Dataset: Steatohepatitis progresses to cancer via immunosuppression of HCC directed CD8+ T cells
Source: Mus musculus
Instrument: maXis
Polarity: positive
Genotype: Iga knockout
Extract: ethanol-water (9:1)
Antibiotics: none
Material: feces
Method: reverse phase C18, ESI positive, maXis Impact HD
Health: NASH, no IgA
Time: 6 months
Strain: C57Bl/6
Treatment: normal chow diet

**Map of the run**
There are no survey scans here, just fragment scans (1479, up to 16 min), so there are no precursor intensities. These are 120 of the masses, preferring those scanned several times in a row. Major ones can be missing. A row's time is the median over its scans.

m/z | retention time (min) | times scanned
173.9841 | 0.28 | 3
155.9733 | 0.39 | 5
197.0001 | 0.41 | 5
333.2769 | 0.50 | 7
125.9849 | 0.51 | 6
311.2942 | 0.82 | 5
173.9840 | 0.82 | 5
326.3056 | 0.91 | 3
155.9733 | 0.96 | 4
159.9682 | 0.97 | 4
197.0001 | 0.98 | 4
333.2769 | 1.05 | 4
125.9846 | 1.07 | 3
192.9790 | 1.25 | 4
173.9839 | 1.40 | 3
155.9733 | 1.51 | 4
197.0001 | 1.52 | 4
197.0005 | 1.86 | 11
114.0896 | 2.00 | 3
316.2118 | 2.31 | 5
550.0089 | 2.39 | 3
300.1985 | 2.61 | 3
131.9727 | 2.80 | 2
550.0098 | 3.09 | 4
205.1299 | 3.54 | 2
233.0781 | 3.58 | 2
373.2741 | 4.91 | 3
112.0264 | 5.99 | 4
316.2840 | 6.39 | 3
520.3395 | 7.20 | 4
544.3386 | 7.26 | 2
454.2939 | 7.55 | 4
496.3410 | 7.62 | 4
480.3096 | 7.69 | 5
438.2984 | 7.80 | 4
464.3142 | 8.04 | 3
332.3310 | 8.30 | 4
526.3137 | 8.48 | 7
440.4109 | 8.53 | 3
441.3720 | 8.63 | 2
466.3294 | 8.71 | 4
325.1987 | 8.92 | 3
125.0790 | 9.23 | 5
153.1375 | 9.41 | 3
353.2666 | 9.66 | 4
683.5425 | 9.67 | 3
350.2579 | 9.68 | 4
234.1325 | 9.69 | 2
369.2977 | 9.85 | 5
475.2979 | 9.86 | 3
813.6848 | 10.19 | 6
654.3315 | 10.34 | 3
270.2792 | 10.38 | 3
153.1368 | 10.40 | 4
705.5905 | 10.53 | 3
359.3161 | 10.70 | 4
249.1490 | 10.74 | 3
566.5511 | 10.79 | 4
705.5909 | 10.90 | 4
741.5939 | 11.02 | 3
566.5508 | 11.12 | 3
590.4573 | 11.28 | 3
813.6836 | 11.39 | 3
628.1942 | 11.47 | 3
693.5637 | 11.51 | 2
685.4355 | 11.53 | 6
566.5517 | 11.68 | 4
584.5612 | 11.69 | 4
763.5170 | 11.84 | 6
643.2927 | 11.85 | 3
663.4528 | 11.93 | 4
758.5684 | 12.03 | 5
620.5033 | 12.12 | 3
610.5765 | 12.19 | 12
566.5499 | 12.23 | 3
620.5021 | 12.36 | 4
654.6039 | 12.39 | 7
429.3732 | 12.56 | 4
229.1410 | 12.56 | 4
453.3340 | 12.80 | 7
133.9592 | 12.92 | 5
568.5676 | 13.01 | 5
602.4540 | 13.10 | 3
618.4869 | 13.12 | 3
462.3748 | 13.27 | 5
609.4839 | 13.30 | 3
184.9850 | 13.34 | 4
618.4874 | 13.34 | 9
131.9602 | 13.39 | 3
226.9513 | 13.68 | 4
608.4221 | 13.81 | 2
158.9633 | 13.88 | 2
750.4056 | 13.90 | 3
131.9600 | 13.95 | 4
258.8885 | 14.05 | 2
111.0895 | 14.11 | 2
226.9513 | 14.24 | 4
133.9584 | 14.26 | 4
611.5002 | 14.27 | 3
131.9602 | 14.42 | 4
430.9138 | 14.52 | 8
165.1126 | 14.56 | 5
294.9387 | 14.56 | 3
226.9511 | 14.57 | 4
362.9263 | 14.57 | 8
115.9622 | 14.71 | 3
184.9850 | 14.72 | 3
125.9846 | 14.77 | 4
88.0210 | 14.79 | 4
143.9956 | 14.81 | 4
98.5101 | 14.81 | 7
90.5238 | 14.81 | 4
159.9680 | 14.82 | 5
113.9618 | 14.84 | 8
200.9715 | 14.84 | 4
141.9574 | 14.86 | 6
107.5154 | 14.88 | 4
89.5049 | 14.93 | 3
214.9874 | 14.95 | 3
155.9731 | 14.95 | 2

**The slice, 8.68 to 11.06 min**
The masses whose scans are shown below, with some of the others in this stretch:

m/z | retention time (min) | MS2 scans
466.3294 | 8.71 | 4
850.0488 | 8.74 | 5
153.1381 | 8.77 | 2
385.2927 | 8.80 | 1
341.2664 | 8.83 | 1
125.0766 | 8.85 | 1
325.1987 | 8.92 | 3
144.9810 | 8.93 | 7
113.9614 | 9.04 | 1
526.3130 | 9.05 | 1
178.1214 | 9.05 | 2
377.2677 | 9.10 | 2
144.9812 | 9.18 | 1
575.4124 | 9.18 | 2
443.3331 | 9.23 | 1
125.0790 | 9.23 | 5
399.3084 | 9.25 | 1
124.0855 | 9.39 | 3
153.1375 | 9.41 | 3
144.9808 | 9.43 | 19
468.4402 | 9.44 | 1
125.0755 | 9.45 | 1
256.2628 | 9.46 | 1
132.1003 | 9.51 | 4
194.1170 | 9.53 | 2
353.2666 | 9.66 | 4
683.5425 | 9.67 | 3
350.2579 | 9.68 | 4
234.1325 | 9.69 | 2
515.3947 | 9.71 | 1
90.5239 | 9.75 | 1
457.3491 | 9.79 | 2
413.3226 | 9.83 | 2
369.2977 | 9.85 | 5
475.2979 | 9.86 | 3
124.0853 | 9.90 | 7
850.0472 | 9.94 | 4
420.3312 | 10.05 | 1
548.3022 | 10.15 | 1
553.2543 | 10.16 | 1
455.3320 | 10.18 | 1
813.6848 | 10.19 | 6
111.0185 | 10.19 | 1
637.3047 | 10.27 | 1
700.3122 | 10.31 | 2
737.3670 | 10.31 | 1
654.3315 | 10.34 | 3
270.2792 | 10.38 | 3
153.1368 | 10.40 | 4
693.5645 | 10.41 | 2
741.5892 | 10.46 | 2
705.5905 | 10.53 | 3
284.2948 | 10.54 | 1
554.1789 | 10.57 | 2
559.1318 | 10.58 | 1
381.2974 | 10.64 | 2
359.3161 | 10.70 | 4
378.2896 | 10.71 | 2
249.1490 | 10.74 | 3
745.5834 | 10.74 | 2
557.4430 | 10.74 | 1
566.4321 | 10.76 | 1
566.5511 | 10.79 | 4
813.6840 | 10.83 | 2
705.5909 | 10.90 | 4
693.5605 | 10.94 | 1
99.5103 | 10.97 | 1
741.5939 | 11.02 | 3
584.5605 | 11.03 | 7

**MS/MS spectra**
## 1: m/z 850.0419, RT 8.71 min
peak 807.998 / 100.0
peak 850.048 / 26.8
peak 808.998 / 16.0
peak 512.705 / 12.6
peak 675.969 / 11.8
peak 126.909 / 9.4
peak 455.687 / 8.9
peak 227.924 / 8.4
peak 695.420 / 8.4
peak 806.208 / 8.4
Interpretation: Neutral losses: C3H6 to 807.998.

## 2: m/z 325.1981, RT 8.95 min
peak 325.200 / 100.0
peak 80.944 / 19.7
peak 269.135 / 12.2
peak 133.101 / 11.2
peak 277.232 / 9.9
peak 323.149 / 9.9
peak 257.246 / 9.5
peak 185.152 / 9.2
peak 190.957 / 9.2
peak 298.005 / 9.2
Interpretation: Neutral losses: C4H8 to 269.135.

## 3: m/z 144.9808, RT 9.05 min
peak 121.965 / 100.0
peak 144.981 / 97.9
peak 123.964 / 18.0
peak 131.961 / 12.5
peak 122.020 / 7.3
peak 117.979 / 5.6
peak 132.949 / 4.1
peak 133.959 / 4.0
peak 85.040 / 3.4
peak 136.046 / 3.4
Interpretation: Likely inorganic or metal-containing ion.

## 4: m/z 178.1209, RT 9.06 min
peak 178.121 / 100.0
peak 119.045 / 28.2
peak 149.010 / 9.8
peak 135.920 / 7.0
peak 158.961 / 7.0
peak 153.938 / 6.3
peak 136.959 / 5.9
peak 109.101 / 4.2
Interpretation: Ion formula C11H16NO+; adduct and structure open. A better scan would help confirm this.

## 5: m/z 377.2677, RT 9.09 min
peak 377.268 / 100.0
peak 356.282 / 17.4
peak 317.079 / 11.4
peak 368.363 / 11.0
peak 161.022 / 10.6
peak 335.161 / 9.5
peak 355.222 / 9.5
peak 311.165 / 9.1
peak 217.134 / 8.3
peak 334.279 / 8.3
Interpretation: Tentative composition C21H38NaO4+. A better scan would help confirm this.

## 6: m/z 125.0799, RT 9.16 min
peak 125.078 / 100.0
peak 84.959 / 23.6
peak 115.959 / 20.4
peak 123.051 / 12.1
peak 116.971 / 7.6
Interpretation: Likely inorganic or metal-containing ion. A better scan would help confirm this.

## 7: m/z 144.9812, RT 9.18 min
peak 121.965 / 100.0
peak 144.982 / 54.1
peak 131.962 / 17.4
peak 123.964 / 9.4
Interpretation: Likely inorganic or metal-containing ion.

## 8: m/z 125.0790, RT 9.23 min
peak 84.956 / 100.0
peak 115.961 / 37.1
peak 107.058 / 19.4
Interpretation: Likely inorganic or metal-containing ion. A better scan would help confirm this.

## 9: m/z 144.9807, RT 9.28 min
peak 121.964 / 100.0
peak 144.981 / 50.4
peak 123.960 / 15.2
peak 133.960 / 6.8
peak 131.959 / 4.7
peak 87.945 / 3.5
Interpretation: Likely inorganic or metal-containing ion.

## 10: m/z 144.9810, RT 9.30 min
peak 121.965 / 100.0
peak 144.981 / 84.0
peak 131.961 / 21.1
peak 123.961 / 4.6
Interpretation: Likely inorganic or metal-containing ion.

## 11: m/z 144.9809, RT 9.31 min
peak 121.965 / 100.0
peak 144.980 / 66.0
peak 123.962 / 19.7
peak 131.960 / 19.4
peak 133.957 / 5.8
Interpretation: Likely inorganic or metal-containing ion.

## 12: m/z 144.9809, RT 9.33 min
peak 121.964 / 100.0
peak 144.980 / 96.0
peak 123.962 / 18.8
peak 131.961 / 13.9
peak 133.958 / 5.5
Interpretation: Likely inorganic or metal-containing ion.

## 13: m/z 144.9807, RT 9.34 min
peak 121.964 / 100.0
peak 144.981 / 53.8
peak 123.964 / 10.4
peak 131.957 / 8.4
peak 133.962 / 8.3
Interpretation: Likely inorganic or metal-containing ion. A better scan would help confirm this.

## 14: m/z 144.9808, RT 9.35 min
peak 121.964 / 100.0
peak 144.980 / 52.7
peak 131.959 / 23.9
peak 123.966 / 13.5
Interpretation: Likely inorganic or metal-containing ion.

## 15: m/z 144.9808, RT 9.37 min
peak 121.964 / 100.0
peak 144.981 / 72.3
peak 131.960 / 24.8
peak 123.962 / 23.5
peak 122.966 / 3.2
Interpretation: Likely inorganic or metal-containing ion.

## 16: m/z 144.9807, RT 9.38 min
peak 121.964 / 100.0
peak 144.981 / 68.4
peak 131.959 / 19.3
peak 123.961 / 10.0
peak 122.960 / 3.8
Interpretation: Likely inorganic or metal-containing ion.

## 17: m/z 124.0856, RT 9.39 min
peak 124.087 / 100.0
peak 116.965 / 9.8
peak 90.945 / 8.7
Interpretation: Tentative composition C6H10N3+. A better scan would help confirm this.

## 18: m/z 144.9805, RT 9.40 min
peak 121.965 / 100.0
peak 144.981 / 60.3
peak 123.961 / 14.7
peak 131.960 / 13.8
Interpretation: Likely inorganic or metal-containing ion.

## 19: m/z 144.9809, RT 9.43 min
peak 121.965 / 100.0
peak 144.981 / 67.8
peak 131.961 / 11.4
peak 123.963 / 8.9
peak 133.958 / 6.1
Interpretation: Likely inorganic or metal-containing ion.

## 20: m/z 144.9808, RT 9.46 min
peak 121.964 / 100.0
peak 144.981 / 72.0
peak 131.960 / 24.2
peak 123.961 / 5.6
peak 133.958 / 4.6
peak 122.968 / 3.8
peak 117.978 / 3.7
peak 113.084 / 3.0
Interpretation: Likely inorganic or metal-containing ion.

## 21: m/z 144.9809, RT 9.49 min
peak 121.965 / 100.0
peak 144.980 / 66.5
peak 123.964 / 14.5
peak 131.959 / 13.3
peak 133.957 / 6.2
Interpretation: Likely inorganic or metal-containing ion.

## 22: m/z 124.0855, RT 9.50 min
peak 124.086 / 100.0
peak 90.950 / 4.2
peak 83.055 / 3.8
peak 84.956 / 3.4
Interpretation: Tentative composition C6H10N3+. A better scan would help confirm this.

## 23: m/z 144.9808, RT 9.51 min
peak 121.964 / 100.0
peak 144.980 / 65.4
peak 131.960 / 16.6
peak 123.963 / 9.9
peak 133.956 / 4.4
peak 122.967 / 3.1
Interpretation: Likely inorganic or metal-containing ion.

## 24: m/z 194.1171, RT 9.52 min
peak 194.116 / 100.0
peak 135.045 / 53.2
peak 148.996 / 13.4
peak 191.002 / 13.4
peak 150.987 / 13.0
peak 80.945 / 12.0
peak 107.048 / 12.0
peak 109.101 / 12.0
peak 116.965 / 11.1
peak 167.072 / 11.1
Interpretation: Tentative composition C11H16NO2+.

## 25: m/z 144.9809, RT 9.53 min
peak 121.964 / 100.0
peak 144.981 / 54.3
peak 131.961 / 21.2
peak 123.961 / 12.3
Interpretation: Likely inorganic or metal-containing ion.

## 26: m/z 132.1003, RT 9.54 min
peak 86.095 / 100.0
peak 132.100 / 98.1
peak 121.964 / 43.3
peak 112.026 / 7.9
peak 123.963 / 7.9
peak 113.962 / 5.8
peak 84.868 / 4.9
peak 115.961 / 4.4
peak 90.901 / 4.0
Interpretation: Neutral losses: CH2O2 to 86.095.

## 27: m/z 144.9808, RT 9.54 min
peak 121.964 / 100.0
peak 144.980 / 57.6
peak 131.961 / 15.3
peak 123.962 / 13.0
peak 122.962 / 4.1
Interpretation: Likely inorganic or metal-containing ion.

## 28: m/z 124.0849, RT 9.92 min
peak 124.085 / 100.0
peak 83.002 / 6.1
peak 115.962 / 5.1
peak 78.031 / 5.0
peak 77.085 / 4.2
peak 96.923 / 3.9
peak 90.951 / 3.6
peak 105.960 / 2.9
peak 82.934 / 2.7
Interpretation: Likely inorganic or metal-containing ion. A better scan would help confirm this.

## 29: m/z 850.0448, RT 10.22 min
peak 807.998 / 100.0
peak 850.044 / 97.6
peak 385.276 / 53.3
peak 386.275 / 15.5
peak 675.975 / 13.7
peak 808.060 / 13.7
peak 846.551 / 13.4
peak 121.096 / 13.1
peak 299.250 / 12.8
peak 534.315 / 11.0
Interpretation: Neutral losses: C3H6 to 807.998.

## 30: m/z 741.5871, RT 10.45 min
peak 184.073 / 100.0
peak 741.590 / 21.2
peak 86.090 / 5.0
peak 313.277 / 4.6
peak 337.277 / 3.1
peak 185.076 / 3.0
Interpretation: Tentative composition C42H82N2O6P+.
Peak formulas, by exact mass: 741.590 C42H82N2O6P+ (precursor); 184.073 C5H15NO4P+

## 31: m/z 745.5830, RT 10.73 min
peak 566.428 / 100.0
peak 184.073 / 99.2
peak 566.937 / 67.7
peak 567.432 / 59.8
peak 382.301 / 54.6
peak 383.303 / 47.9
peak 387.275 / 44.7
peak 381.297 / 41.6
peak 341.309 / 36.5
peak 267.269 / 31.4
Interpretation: Not annotated.

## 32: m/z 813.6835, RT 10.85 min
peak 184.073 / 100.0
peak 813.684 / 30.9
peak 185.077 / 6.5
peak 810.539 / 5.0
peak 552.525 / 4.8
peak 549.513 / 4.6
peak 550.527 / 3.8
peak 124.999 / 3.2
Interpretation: Probably SM 42:2;O2, C47H93N2O6P, as [M+H]+.
Peak formulas, by exact mass: 813.684 C47H94N2O6P+ (precursor); 184.073 C5H15NO4P+

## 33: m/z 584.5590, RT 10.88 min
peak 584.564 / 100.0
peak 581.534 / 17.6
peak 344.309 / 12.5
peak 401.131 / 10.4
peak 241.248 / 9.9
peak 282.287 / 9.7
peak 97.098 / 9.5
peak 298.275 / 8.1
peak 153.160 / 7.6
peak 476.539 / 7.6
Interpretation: Not annotated.

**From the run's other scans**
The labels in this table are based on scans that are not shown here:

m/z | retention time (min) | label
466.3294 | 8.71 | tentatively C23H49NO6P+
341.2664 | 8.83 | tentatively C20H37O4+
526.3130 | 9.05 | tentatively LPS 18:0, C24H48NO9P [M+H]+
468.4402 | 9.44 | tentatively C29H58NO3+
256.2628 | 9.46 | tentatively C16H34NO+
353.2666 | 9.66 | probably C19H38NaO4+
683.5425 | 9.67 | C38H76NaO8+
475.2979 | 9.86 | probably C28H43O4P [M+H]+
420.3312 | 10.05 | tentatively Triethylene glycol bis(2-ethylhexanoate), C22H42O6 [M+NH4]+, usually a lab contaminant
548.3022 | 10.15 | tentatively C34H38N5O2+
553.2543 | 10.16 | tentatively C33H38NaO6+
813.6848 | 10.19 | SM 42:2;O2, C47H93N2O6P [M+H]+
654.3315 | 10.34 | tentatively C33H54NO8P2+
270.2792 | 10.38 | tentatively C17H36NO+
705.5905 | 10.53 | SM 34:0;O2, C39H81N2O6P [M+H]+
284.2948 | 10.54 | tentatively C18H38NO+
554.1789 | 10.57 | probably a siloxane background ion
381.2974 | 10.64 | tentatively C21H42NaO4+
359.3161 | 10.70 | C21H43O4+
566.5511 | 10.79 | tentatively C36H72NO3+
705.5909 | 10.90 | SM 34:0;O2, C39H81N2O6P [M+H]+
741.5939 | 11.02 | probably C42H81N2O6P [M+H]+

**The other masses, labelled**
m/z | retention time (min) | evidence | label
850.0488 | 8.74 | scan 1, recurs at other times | unknown (perhaps background, or a peak's tail)
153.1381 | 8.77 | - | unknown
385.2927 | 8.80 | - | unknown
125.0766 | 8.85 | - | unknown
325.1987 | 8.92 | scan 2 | unknown
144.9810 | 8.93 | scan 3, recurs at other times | probably an inorganic or metal-containing ion (perhaps background, or a peak's tail)
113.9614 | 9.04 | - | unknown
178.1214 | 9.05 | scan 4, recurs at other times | probably C11H16NO+ (perhaps background, or a peak's tail)
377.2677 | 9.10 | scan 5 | tentatively C21H38NaO4+
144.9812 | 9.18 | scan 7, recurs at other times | probably an inorganic or metal-containing ion (perhaps background, or a peak's tail)
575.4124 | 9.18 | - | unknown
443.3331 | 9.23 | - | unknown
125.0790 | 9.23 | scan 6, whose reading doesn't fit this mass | unknown
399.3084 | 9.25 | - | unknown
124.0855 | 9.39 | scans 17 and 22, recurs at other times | tentatively C6H10N3+ (perhaps background, or a peak's tail)
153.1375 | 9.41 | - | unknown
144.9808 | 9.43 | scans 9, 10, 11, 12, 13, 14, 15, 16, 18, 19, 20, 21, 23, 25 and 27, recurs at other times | probably an inorganic or metal-containing ion (perhaps background, or a peak's tail)
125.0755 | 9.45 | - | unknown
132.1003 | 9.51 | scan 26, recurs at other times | unknown (perhaps background, or a peak's tail)
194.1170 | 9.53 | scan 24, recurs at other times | tentatively C11H16NO2+ (perhaps background, or a peak's tail)
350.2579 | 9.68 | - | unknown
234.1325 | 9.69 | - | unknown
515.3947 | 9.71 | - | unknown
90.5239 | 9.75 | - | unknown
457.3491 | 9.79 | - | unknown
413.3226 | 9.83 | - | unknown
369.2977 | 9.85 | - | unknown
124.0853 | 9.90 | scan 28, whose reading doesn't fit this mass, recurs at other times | unknown (perhaps background, or a peak's tail)
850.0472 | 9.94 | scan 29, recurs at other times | unknown (perhaps background, or a peak's tail)
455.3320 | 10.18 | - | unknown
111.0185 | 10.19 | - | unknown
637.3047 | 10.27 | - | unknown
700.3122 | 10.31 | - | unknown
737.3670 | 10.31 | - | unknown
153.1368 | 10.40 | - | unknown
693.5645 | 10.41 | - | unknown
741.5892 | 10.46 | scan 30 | tentatively C42H82N2O6P+
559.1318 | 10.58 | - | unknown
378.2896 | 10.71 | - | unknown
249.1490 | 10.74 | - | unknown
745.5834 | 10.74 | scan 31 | unknown
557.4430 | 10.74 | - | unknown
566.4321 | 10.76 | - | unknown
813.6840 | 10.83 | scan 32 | likely SM 42:2;O2, C47H93N2O6P [M+H]+
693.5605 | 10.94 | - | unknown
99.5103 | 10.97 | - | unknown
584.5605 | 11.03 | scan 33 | unknown